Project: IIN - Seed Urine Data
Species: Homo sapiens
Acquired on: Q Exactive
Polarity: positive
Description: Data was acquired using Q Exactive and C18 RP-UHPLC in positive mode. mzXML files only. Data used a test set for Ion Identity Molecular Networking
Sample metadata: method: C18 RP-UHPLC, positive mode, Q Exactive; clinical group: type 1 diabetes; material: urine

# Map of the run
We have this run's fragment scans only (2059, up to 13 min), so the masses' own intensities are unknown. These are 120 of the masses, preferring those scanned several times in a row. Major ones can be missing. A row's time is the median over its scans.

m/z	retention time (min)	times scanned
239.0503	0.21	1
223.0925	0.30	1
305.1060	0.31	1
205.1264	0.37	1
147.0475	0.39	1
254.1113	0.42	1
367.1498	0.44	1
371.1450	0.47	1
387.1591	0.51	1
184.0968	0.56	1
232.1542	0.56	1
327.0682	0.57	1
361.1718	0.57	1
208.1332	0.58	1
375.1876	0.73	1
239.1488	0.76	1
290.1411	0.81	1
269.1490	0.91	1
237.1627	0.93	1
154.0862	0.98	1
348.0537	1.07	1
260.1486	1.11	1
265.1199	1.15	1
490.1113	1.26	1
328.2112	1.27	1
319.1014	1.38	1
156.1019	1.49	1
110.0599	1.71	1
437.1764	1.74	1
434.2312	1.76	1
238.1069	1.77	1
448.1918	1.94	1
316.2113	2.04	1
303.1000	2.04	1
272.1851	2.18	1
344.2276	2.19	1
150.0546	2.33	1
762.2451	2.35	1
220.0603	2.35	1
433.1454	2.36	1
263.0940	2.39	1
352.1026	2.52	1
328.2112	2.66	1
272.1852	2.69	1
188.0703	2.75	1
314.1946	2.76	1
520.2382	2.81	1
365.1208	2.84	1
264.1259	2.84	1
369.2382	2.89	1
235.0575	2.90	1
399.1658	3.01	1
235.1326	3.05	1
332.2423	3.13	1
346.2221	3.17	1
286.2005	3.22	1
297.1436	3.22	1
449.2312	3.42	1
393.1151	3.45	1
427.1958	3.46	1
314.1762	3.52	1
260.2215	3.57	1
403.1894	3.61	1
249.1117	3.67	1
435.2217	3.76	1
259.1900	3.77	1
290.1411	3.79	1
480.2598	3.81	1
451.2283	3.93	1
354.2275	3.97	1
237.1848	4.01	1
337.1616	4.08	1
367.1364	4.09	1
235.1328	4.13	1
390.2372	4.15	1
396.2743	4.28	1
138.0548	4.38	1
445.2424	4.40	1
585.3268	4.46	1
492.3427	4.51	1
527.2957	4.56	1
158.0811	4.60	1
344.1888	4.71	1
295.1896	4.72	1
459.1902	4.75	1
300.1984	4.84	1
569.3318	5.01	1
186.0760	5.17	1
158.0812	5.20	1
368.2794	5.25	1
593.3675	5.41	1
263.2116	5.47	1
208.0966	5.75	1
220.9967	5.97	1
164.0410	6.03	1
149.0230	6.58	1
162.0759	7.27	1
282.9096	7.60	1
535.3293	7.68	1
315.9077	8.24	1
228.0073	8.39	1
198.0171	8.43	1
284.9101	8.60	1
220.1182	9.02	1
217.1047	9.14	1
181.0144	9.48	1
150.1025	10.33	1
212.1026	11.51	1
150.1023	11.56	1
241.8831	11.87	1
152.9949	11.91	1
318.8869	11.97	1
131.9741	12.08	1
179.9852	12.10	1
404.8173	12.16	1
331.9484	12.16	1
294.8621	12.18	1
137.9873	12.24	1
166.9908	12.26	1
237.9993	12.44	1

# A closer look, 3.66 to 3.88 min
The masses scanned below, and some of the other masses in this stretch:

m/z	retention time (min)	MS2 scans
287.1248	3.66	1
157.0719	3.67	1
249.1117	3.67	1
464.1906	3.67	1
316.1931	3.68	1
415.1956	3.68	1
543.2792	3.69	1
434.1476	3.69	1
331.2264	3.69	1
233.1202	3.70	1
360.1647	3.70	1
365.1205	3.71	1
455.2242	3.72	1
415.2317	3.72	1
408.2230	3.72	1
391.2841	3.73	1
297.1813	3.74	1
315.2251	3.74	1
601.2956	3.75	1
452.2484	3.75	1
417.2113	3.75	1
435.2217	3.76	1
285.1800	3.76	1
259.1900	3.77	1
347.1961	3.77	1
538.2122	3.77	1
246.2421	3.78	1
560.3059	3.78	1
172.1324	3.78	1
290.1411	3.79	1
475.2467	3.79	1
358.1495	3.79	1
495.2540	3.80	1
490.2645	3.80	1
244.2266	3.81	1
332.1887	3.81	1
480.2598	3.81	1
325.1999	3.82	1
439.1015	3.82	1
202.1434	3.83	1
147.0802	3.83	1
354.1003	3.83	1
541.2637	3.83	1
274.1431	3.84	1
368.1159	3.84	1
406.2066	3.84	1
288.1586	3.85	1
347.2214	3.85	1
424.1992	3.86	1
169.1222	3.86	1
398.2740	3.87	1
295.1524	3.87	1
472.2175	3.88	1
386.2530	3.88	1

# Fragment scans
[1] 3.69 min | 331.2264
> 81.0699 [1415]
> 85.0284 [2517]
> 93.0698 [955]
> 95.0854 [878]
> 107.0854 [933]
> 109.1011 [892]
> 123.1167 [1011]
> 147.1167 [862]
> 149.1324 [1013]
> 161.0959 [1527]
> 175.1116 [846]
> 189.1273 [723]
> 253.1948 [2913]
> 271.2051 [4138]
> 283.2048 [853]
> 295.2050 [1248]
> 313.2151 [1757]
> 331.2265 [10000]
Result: Ion formula C21H31O3+; adduct and structure open.
Peak assignments:
331.2265 = C21H31O3+ precursor
313.2151 = C21H29O2+ (H2O lost)
295.2050 = C21H27O+ (2 H2O lost)
283.2048 = C20H27O+ (CH4O2 lost)
271.2051 = C19H27O+ (C2H4O2 lost)
253.1948 = C19H25+ (C2H6O3 lost)
189.1273 = C13H17O+
175.1116 = C12H15O+
161.0959 = C11H13O+
149.1324 = C11H17+
147.1167 = C11H15+
123.1167 = C9H15+
109.1011 = C8H13+
107.0854 = C8H11+
95.0854 = C7H11+
93.0698 = C7H9+
85.0284 = C4H5O2+
81.0699 = C6H9+

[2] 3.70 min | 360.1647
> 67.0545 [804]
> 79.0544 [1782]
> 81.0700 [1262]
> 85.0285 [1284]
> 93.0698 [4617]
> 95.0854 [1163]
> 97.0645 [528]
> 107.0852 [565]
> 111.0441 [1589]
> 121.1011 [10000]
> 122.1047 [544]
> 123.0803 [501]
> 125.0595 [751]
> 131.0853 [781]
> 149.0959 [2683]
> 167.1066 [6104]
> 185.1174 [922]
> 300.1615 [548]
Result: C16H26NO8+; most likely C16H22O8 as [M+NH4]+. No structure assigned.
Peak assignments:
185.1174 = C10H17O3+
167.1066 = C10H15O2+
149.0959 = C10H13O+
131.0853 = C10H11+
125.0595 = C7H9O2+
123.0803 = C8H11O+
121.1011 = C9H13+
111.0441 = C6H7O2+
107.0852 = C8H11+
97.0645 = C6H9O+
95.0854 = C7H11+
93.0698 = C7H9+
85.0285 = C4H5O2+
81.0700 = C6H9+
79.0544 = C6H7+
67.0545 = C5H7+

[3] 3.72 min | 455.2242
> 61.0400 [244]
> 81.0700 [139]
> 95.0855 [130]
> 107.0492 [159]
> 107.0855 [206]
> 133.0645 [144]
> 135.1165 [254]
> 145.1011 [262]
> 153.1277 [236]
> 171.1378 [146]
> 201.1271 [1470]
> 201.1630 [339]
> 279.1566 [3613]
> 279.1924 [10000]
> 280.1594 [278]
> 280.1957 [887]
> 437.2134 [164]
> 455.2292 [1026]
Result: C21H36NaO9+; most likely C21H36O9 as [M+Na]+. No structure assigned.
Peak assignments:
455.2292 = C21H36NaO9+ precursor
279.1924 = C15H28NaO3+
279.1566 = C14H24NaO4+
201.1271 = C14H17O+

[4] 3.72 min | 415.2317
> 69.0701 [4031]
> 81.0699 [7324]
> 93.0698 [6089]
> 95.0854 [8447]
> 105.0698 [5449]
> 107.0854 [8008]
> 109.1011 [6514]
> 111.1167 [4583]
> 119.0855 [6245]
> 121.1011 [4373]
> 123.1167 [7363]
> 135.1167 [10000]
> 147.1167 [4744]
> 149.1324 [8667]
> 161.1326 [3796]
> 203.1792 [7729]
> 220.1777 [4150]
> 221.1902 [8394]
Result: Ion formula C21H35O8+; adduct and structure open.
Peak assignments:
221.1902 = C15H25O+
203.1792 = C15H23+
161.1326 = C12H17+
149.1324 = C11H17+
147.1167 = C11H15+
135.1167 = C10H15+
123.1167 = C9H15+
121.1011 = C9H13+
119.0855 = C9H11+
111.1167 = C8H15+
109.1011 = C8H13+
107.0854 = C8H11+
105.0698 = C8H9+
95.0854 = C7H11+
93.0698 = C7H9+
81.0699 = C6H9+
69.0701 = C5H9+

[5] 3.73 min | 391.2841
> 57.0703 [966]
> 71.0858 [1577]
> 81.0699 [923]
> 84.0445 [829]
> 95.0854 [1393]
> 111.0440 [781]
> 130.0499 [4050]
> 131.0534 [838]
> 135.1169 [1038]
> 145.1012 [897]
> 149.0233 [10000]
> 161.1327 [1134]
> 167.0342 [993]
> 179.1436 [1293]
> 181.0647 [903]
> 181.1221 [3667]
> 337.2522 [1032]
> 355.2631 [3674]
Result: Ion formula C24H39O4+; adduct and structure open.
Peak assignments:
355.2631 = C24H35O2+ (2 H2O lost)
337.2522 = C24H33O+ (3 H2O lost)
181.1221 = C11H17O2+
181.0647 = C13H9O+
179.1436 = C12H19O+
167.0342 = C8H7O4+
161.1327 = C12H17+
149.0233 = C8H5O3+
145.1012 = C11H13+
135.1169 = C10H15+
111.0440 = C6H7O2+
95.0854 = C7H11+
81.0699 = C6H9+
71.0858 = C5H11+
57.0703 = C4H9+
Possible structures for C24H38O4 [M+H]+ (probability):
Dioctyl Phthalate, CCCCCCCCOC(=O)c1ccccc1C(=O)OCCCCCCCC: 0.09
CC(CCC(=O)O)C1CCC2C3CC(=O)C4CC(O)CCC4(C)C3CCC12C: 0.08
3beta-Hydroxy-11-oxo-5beta-cholan-24-oic Acid, CC(CCC(=O)O)C1CCC2C3CCC4CC(O)CCC4(C)C3C(=O)CC12C: 0.06
3alpha,12beta-Dihydroxy-5beta-chol-9(11)-en-24-oic Acid, CC(CCC(=O)O)C1CCC2C3CCC4CC(O)CCC4(C)C3=CC(O)C12C: 0.06
none of these: 0.71

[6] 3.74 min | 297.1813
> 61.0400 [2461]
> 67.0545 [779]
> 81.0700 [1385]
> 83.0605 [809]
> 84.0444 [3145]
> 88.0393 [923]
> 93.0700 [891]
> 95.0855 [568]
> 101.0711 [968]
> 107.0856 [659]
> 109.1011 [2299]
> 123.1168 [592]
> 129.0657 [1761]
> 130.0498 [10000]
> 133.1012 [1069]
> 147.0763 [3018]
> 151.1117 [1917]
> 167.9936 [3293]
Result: C15H25N2O4+; most likely C15H24N2O4 as [M+H]+. No structure assigned.
Peak assignments:
151.1117 = C10H15O+
147.0763 = C5H11N2O3+
133.1012 = C10H13+
130.0498 = C5H8NO3+
129.0657 = C5H9N2O2+
123.1168 = C9H15+
109.1011 = C8H13+
107.0856 = C8H11+
101.0711 = C4H9N2O+
95.0855 = C7H11+
93.0700 = C7H9+
88.0393 = C3H6NO2+
84.0444 = C4H6NO+
83.0605 = C4H7N2+
81.0700 = C6H9+
67.0545 = C5H7+

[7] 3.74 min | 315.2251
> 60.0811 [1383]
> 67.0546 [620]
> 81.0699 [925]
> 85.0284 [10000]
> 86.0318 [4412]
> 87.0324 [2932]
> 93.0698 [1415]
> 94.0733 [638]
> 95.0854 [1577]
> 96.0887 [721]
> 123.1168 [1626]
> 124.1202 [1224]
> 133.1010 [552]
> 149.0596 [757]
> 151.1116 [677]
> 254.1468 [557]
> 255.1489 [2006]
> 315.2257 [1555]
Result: By mass alone: 95.0854 C7H11+, 93.0698 C7H9+, 85.0284 C4H5O2+, 81.0699 C6H9+, 67.0546 C5H7+, 60.0811 C3H10N+. Commonly read as 85.0284 (the acylcarnitine marker), though other structures fit.

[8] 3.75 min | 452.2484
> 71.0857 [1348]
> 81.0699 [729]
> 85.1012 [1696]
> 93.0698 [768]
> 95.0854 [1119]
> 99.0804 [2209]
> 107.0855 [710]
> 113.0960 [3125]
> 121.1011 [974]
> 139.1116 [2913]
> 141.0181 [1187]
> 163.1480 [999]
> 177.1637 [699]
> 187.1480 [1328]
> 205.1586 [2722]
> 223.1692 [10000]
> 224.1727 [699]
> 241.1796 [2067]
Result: C20H38NO10+; most likely C20H34O10 as [M+NH4]+. No structure assigned.
Peak assignments:
241.1796 = C14H25O3+
223.1692 = C14H23O2+
205.1586 = C14H21O+
187.1480 = C14H19+
177.1637 = C13H21+
163.1480 = C12H19+
141.0181 = C6H5O4+
139.1116 = C9H15O+
121.1011 = C9H13+
113.0960 = C7H13O+
107.0855 = C8H11+
99.0804 = C6H11O+
95.0854 = C7H11+
93.0698 = C7H9+
85.1012 = C6H13+
81.0699 = C6H9+
71.0857 = C5H11+

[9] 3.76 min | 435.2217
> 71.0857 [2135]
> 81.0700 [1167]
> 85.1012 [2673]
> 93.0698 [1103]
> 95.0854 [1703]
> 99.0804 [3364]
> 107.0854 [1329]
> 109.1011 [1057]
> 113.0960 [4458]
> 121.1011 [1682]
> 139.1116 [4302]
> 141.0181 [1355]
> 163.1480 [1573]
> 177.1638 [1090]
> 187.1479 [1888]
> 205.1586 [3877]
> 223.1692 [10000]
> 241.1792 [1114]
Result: Elutes with scan 8, and the two masses fit one molecule, C20H34O10, as [M+NH4]+ there and [M+H]+ here. That would make the ion C20H35O10+.
Peak assignments:
241.1792 = C14H25O3+
223.1692 = C14H23O2+
205.1586 = C14H21O+
187.1479 = C14H19+
177.1638 = C13H21+
163.1480 = C12H19+
141.0181 = C6H5O4+
139.1116 = C9H15O+
121.1011 = C9H13+
113.0960 = C7H13O+
109.1011 = C8H13+
107.0854 = C8H11+
99.0804 = C6H11O+
95.0854 = C7H11+
93.0698 = C7H9+
85.1012 = C6H13+
81.0700 = C6H9+
71.0857 = C5H11+

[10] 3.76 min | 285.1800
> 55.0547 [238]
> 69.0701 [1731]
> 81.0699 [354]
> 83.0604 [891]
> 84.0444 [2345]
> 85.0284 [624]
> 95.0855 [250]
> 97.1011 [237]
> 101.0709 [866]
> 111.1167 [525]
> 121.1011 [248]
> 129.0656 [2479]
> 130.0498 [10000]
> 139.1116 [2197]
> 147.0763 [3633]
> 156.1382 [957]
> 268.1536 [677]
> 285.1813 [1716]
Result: Ion formula C14H25N2O4+; adduct and structure open.
Peak assignments:
285.1813 = C14H25N2O4+ precursor
268.1536 = C14H22NO4+ (NH3 lost)
156.1382 = C9H18NO+
147.0763 = C5H11N2O3+
139.1116 = C9H15O+
130.0498 = C5H8NO3+
129.0656 = C5H9N2O2+
111.1167 = C8H15+
101.0709 = C4H9N2O+
85.0284 = C4H5O2+
84.0444 = C4H6NO+
83.0604 = C4H7N2+
69.0701 = C5H9+

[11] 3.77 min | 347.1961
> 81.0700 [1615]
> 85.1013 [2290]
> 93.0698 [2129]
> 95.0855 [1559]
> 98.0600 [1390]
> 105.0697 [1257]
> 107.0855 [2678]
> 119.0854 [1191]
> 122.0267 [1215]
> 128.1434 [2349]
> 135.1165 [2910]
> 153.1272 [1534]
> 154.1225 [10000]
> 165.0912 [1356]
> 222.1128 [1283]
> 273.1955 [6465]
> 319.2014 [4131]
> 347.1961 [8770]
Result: Tentative composition C19H27N2O4+.
Peak assignments:
347.1961 = C19H27N2O4+ precursor
319.2014 = C18H27N2O3+ (CO lost)
273.1955 = C17H25N2O+ (C2H2O3 lost)
222.1128 = C12H16NO3+
165.0912 = C10H13O2+
154.1225 = C9H16NO+
153.1272 = C10H17O+
135.1165 = C10H15+
128.1434 = C8H18N+
119.0854 = C9H11+
107.0855 = C8H11+
105.0697 = C8H9+
98.0600 = C5H8NO+
95.0855 = C7H11+
93.0698 = C7H9+
85.1013 = C6H13+
81.0700 = C6H9+

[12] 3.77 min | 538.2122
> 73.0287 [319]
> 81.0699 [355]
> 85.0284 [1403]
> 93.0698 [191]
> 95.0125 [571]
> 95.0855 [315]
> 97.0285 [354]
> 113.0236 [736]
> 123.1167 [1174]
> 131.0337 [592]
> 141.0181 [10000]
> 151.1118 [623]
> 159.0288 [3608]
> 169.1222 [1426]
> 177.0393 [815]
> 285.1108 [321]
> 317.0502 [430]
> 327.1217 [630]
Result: C22H36NO14+; most likely C22H32O14 as [M+NH4]+. No structure assigned.
Peak assignments:
327.1217 = C19H19O5+
317.0502 = C12H13O10+
177.0393 = C6H9O6+
169.1222 = C10H17O2+
159.0288 = C6H7O5+
151.1118 = C10H15O+
141.0181 = C6H5O4+
131.0337 = C5H7O4+
123.1167 = C9H15+
113.0236 = C5H5O3+
95.0125 = C5H3O2+
85.0284 = C4H5O2+

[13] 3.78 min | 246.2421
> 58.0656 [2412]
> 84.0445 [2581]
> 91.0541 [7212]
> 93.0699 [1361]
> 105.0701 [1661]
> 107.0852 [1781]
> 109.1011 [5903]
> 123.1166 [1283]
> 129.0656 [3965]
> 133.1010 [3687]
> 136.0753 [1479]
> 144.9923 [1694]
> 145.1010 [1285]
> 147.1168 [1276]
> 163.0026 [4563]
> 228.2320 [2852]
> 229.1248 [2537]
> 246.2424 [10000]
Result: Tentative composition C14H32NO2+.

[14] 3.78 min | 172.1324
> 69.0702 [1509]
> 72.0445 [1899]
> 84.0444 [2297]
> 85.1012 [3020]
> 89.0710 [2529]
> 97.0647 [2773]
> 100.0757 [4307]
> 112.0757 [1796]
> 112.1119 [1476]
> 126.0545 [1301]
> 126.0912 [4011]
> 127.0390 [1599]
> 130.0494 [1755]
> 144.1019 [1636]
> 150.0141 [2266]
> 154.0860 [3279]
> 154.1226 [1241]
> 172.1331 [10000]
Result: Tentative composition C9H18NO2+.
Peak assignments:
172.1331 = C9H18NO2+ precursor
154.1226 = C9H16NO+ (H2O lost)
144.1019 = C7H14NO2+ (C2H4 lost)
126.0912 = C7H12NO+ (C2H6O lost)
112.1119 = C7H14N+ (C2H4O2 lost)
112.0757 = C6H10NO+ (C3H8O lost)
100.0757 = C5H10NO+ (C4H8O lost)
97.0647 = C6H9O+ (C3H9NO lost)
85.1012 = C6H13+ (C3H5NO2 lost)
84.0444 = C4H6NO+ (C5H12O lost)
72.0445 = C3H6NO+
69.0702 = C5H9+

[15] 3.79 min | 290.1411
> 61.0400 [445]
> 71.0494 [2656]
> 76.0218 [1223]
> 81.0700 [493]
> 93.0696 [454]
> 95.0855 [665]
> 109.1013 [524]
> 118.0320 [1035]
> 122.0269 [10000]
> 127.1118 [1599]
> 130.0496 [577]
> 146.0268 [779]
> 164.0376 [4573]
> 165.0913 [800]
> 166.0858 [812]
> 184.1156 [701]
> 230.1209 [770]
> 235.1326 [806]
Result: C13H24NO4S+; most likely C13H23NO4S as [M+H]+. No structure assigned.
Peak assignments:
230.1209 = C11H20NO2S+ (C2H4O2 lost)
184.1156 = C10H18NS+
166.0858 = C9H12NO2+
165.0913 = C10H13O2+
164.0376 = C5H10NO3S+
146.0268 = C5H8NO2S+
130.0496 = C5H8NO3+
127.1118 = C8H15O+
122.0269 = C3H8NO2S+
118.0320 = C4H8NOS+
109.1013 = C8H13+
95.0855 = C7H11+
93.0696 = C7H9+
81.0700 = C6H9+
76.0218 = C2H6NS+
71.0494 = C4H7O+

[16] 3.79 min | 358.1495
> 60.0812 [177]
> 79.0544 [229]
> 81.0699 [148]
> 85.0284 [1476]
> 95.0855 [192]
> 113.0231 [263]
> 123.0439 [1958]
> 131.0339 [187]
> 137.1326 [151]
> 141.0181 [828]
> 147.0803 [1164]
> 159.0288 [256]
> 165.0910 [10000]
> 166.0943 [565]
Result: C16H24NO8+; most likely C16H20O8 as [M+NH4]+. No structure assigned. Class: Organooxygen compounds.
Peak assignments:
165.0910 = C10H13O2+
147.0803 = C10H11O+
141.0181 = C6H5O4+
123.0439 = C7H7O2+
85.0284 = C4H5O2+
Possible structures for C16H20O8 [M+NH4]+ (probability):
CC(C)c1ccc(C(=O)OC2OC(C(=O)O)C(O)C(O)C2O)cc1 (in silico): 0.13
none of these: 0.87

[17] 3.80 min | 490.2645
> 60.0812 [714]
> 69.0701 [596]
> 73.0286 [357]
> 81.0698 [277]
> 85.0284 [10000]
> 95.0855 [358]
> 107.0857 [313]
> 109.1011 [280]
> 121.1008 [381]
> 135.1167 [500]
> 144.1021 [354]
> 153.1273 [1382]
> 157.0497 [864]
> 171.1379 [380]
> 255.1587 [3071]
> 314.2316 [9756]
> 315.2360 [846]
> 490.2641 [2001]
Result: Ion formula C23H40NO10+; adduct and structure open.
Peak assignments:
490.2641 = C23H40NO10+ precursor
314.2316 = C17H32NO4+
255.1587 = C14H23O4+
157.0497 = C7H9O4+
153.1273 = C10H17O+
135.1167 = C10H15+
85.0284 = C4H5O2+
69.0701 = C5H9+
60.0812 = C3H10N+

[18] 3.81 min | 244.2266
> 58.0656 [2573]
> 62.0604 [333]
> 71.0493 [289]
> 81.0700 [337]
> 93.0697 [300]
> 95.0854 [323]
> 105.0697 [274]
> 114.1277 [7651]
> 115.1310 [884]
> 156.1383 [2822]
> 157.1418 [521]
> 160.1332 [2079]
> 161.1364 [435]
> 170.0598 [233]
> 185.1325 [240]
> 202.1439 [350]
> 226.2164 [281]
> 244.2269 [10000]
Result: C14H30NO2+; most likely C14H29NO2 as [M+H]+. No structure assigned.
Peak assignments:
244.2269 = C14H30NO2+ precursor
160.1332 = C8H18NO2+ (C6H12 lost)
156.1383 = C9H18NO+ (C5H12O lost)
114.1277 = C7H16N+
95.0854 = C7H11+
81.0700 = C6H9+
62.0604 = C2H8NO+
58.0656 = C3H8N+

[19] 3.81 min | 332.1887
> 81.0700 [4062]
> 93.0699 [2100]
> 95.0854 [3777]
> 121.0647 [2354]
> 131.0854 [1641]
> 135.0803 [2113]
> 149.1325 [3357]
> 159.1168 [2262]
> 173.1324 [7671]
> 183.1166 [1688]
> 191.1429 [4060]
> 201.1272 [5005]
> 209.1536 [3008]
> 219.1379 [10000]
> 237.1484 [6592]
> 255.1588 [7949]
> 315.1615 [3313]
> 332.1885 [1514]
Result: Ion formula C16H30NO4S+; adduct and structure open.
Peak assignments:
332.1885 = C16H30NO4S+ precursor
315.1615 = C16H27O4S+ (NH3 lost)
255.1588 = C14H23O4+ (C2H7NS lost)
237.1484 = C14H21O3+
219.1379 = C14H19O2+
209.1536 = C13H21O2+
201.1272 = C14H17O+
191.1429 = C13H19O+
183.1166 = C14H15+
173.1324 = C13H17+
159.1168 = C12H15+
149.1325 = C11H17+
135.0803 = C9H11O+
131.0854 = C10H11+
121.0647 = C8H9O+
95.0854 = C7H11+
93.0699 = C7H9+
81.0700 = C6H9+

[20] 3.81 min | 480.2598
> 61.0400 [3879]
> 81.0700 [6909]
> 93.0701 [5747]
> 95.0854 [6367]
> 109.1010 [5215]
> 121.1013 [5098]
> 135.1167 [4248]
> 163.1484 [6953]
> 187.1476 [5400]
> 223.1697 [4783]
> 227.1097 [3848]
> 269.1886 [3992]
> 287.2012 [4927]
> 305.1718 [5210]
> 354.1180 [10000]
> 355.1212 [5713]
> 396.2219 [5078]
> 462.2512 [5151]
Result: Tentative composition C25H38NO8+. Another ion of the same compound would help confirm this.
Peak assignments:
354.1180 = C16H20NO8+
287.2012 = C19H27O2+
269.1886 = C19H25O+
223.1697 = C14H23O2+
187.1476 = C14H19+
163.1484 = C12H19+
135.1167 = C10H15+
121.1013 = C9H13+
109.1010 = C8H13+
95.0854 = C7H11+
93.0701 = C7H9+
81.0700 = C6H9+

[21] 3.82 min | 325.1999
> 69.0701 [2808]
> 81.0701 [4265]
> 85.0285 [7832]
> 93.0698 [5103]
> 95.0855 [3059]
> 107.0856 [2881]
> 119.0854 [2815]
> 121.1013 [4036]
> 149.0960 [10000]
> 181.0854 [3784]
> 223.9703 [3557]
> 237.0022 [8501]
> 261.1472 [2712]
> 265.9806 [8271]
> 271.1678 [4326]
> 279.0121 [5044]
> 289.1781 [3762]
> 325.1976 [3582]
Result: Tentative composition C18H29O5+. A better scan would help confirm this.
Peak assignments:
325.1976 = C18H29O5+ precursor
271.1678 = C18H23O2+ (3 H2O lost)
261.1472 = C16H21O3+
181.0854 = C10H13O3+
149.0960 = C10H13O+
121.1013 = C9H13+
119.0854 = C9H11+
107.0856 = C8H11+
95.0855 = C7H11+
93.0698 = C7H9+
85.0285 = C4H5O2+
81.0701 = C6H9+
69.0701 = C5H9+

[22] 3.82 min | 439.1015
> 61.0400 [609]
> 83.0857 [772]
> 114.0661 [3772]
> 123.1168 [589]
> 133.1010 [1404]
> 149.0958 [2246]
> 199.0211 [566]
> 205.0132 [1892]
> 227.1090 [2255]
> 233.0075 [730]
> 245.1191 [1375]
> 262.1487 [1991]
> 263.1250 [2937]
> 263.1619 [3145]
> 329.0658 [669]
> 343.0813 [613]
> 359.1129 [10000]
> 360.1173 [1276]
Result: By mass alone: 133.1010 C10H13+, 123.1168 C9H15+, 114.0661 C4H8N3O+, 83.0857 C6H11+.

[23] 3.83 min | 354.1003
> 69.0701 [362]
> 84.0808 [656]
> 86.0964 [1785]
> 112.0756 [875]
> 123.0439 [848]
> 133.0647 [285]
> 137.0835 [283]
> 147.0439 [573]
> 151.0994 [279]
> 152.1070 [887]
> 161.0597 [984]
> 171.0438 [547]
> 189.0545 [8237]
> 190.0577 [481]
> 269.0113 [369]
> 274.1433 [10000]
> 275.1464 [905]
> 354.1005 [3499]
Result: C16H20NO6S+; most likely C16H19NO6S as [M+H]+. No structure assigned.
Peak assignments:
354.1005 = C16H20NO6S+ precursor
274.1433 = C16H20NO3+ (SO3 lost)
189.0545 = C11H9O3+
171.0438 = C11H7O2+
161.0597 = C10H9O2+
152.1070 = C9H14NO+
147.0439 = C9H7O2+
123.0439 = C7H7O2+
112.0756 = C6H10NO+
86.0964 = C5H12N+
84.0808 = C5H10N+
Possible structures for C16H19NO6S [M+H]+ (probability):
O=C(C=CC=Cc1ccc(O)c(OS(=O)(=O)O)c1)N1CCCCC1 (in silico): 0.08
O=C(C=CC=Cc1ccc(OS(=O)(=O)O)c(O)c1)N1CCCCC1 (in silico): 0.07
none of these: 0.85

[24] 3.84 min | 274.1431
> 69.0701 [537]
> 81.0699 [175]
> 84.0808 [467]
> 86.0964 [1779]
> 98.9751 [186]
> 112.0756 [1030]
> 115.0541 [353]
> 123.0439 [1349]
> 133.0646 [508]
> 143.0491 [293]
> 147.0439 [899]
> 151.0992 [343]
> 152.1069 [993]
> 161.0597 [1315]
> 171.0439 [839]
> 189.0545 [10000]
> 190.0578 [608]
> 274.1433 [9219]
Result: Ion formula C16H20NO3+; adduct and structure open.
Peak assignments:
274.1433 = C16H20NO3+ precursor
189.0545 = C11H9O3+ (C5H11N lost)
171.0439 = C11H7O2+
161.0597 = C10H9O2+
152.1069 = C9H14NO+
147.0439 = C9H7O2+
133.0646 = C9H9O+
123.0439 = C7H7O2+
112.0756 = C6H10NO+
86.0964 = C5H12N+
84.0808 = C5H10N+
69.0701 = C5H9+

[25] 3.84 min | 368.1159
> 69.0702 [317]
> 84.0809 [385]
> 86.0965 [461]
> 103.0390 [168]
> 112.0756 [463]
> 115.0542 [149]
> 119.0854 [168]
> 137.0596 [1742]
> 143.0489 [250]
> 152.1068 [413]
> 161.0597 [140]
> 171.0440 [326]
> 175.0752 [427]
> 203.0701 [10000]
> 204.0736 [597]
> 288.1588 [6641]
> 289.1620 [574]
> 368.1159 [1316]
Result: C17H22NO6S+; most likely C17H21NO6S as [M+H]+. No structure assigned.
Peak assignments:
368.1159 = C17H22NO6S+ precursor
288.1588 = C17H22NO3+ (SO3 lost)
203.0701 = C12H11O3+
175.0752 = C11H11O2+
152.1068 = C9H14NO+
137.0596 = C8H9O2+
112.0756 = C6H10NO+
86.0965 = C5H12N+
Possible structures for C17H21NO6S [M+H]+ (probability):
COc1cc(C=CC=CC(=O)N2CCCCC2)ccc1OS(=O)(=O)O (in silico): 0.21
none of these: 0.79

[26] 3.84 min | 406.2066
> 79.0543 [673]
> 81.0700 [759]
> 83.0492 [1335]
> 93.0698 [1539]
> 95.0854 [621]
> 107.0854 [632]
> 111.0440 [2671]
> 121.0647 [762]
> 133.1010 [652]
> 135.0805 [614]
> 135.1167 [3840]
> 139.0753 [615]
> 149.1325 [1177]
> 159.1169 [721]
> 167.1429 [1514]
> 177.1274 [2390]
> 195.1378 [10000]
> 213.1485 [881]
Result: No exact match. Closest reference: 2-[2-[(Z)-pent-2-enyl]-3-[3,4,5-trihydroxy-6-(hydroxymethyl)oxan-2-yl]oxycyclopentyl]acetic acid, CCC=CCC1C(CC(=O)O)CCC1OC1OC(CO)C(O)C(O)C1O ([M+NH4]+ 392.2279), shifted by +13.9793 (+O -H2). That gives C18H28O9 ([M+NH4]+). The formula is firmer than the structure.
Peak assignments:
213.1485 = C12H21O3+
195.1378 = C12H19O2+
177.1274 = C12H17O+
159.1169 = C12H15+
149.1325 = C11H17+
139.0753 = C8H11O2+
135.1167 = C10H15+
135.0805 = C9H11O+
133.1010 = C10H13+
121.0647 = C8H9O+
111.0440 = C6H7O2+
107.0854 = C8H11+
95.0854 = C7H11+
93.0698 = C7H9+
83.0492 = C5H7O+
81.0700 = C6H9+
79.0543 = C6H7+

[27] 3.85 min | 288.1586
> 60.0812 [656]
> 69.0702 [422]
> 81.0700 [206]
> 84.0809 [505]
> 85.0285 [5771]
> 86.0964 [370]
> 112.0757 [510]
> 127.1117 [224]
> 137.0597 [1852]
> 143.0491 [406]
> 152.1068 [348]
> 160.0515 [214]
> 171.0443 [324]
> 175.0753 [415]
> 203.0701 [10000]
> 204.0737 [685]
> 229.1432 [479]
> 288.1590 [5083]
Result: Ion formula C17H22NO3+; adduct and structure open.
Peak assignments:
288.1590 = C17H22NO3+ precursor
203.0701 = C12H11O3+ (C5H11N lost)
175.0753 = C11H11O2+
143.0491 = C10H7O+
137.0597 = C8H9O2+
112.0757 = C6H10NO+
85.0285 = C4H5O2+
84.0809 = C5H10N+
69.0702 = C5H9+
60.0812 = C3H10N+

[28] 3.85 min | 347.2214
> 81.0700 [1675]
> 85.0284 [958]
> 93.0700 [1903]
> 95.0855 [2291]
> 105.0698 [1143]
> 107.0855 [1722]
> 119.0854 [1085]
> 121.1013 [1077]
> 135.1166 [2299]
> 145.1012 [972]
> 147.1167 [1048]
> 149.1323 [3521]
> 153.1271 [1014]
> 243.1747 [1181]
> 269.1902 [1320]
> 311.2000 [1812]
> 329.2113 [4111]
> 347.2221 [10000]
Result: Ion formula C21H31O4+; adduct and structure open.
Peak assignments:
347.2221 = C21H31O4+ precursor
329.2113 = C21H29O3+ (H2O lost)
311.2000 = C21H27O2+ (2 H2O lost)
269.1902 = C19H25O+ (C2H6O3 lost)
243.1747 = C17H23O+
153.1271 = C10H17O+
149.1323 = C11H17+
147.1167 = C11H15+
145.1012 = C11H13+
135.1166 = C10H15+
121.1013 = C9H13+
119.0854 = C9H11+
107.0855 = C8H11+
105.0698 = C8H9+
95.0855 = C7H11+
93.0700 = C7H9+
85.0284 = C4H5O2+
81.0700 = C6H9+

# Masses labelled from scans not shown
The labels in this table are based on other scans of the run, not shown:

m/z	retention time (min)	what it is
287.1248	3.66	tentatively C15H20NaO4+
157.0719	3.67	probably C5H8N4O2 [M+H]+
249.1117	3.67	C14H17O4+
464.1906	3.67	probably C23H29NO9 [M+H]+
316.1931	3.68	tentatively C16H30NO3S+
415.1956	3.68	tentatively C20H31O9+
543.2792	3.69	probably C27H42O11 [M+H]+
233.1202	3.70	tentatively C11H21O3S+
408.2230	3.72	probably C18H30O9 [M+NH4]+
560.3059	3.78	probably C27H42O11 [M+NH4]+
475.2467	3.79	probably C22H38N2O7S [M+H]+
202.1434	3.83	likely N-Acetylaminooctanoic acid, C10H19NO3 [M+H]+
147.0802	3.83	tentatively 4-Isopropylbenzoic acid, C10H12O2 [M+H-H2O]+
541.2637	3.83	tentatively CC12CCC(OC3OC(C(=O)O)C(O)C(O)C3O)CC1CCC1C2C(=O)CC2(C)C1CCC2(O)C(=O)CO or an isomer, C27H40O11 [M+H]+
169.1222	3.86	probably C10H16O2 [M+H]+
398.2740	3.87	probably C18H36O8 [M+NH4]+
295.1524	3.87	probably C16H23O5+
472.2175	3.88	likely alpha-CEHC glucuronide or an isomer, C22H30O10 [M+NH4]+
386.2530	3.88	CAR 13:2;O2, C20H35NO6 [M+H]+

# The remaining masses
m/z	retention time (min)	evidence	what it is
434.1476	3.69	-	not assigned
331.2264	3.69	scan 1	C21H31O3+
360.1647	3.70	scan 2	probably C16H22O8 [M+NH4]+
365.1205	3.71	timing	probably [M+Na]+ of the molecule that gives 360.1647 (C16H22O8)
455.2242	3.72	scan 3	probably C21H36O9 [M+Na]+
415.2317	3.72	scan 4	C21H35O8+
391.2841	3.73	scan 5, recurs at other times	C24H39O4+ (perhaps background, or a peak's tail)
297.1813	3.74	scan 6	probably C15H24N2O4 [M+H]+
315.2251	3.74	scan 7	not assigned
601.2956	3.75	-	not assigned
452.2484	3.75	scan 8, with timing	probably [M+NH4]+ of the molecule that gives 435.2217 (C20H34O10)
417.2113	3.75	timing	probably [M+H-H2O]+ of the molecule that gives 435.2217 (C20H34O10)
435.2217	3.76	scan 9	probably C20H34O10 [M+H]+
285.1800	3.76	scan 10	C14H25N2O4+
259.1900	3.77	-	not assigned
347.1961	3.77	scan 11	tentatively C19H27N2O4+
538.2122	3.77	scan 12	probably C22H32O14 [M+NH4]+
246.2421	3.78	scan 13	tentatively C14H32NO2+
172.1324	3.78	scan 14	tentatively C9H18NO2+
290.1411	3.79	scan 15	probably C13H23NO4S [M+H]+
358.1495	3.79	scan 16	probably C16H20O8 [M+NH4]+
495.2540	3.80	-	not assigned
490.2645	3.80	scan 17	C23H40NO10+
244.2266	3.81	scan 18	probably C14H29NO2 [M+H]+
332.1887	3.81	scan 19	C16H30NO4S+
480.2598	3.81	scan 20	tentatively C25H38NO8+
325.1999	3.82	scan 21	tentatively C18H29O5+
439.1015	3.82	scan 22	not assigned
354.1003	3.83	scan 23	probably C16H19NO6S [M+H]+
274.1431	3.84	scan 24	C16H20NO3+
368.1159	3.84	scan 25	probably C17H21NO6S [M+H]+
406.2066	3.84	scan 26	probably C18H28O9 [M+NH4]+
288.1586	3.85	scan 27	C17H22NO3+
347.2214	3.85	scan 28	C21H31O4+
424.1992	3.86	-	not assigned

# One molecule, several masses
- At 3.70 min, 2 masses probably come from one molecule, C16H22O8: 360.1647 [M+NH4]+ and 365.1205 [M+Na]+.
- At 3.76 min, 3 masses probably come from one molecule, C20H34O10: 435.2217 [M+H]+, 452.2484 [M+NH4]+ and 417.2113 [M+H-H2O]+.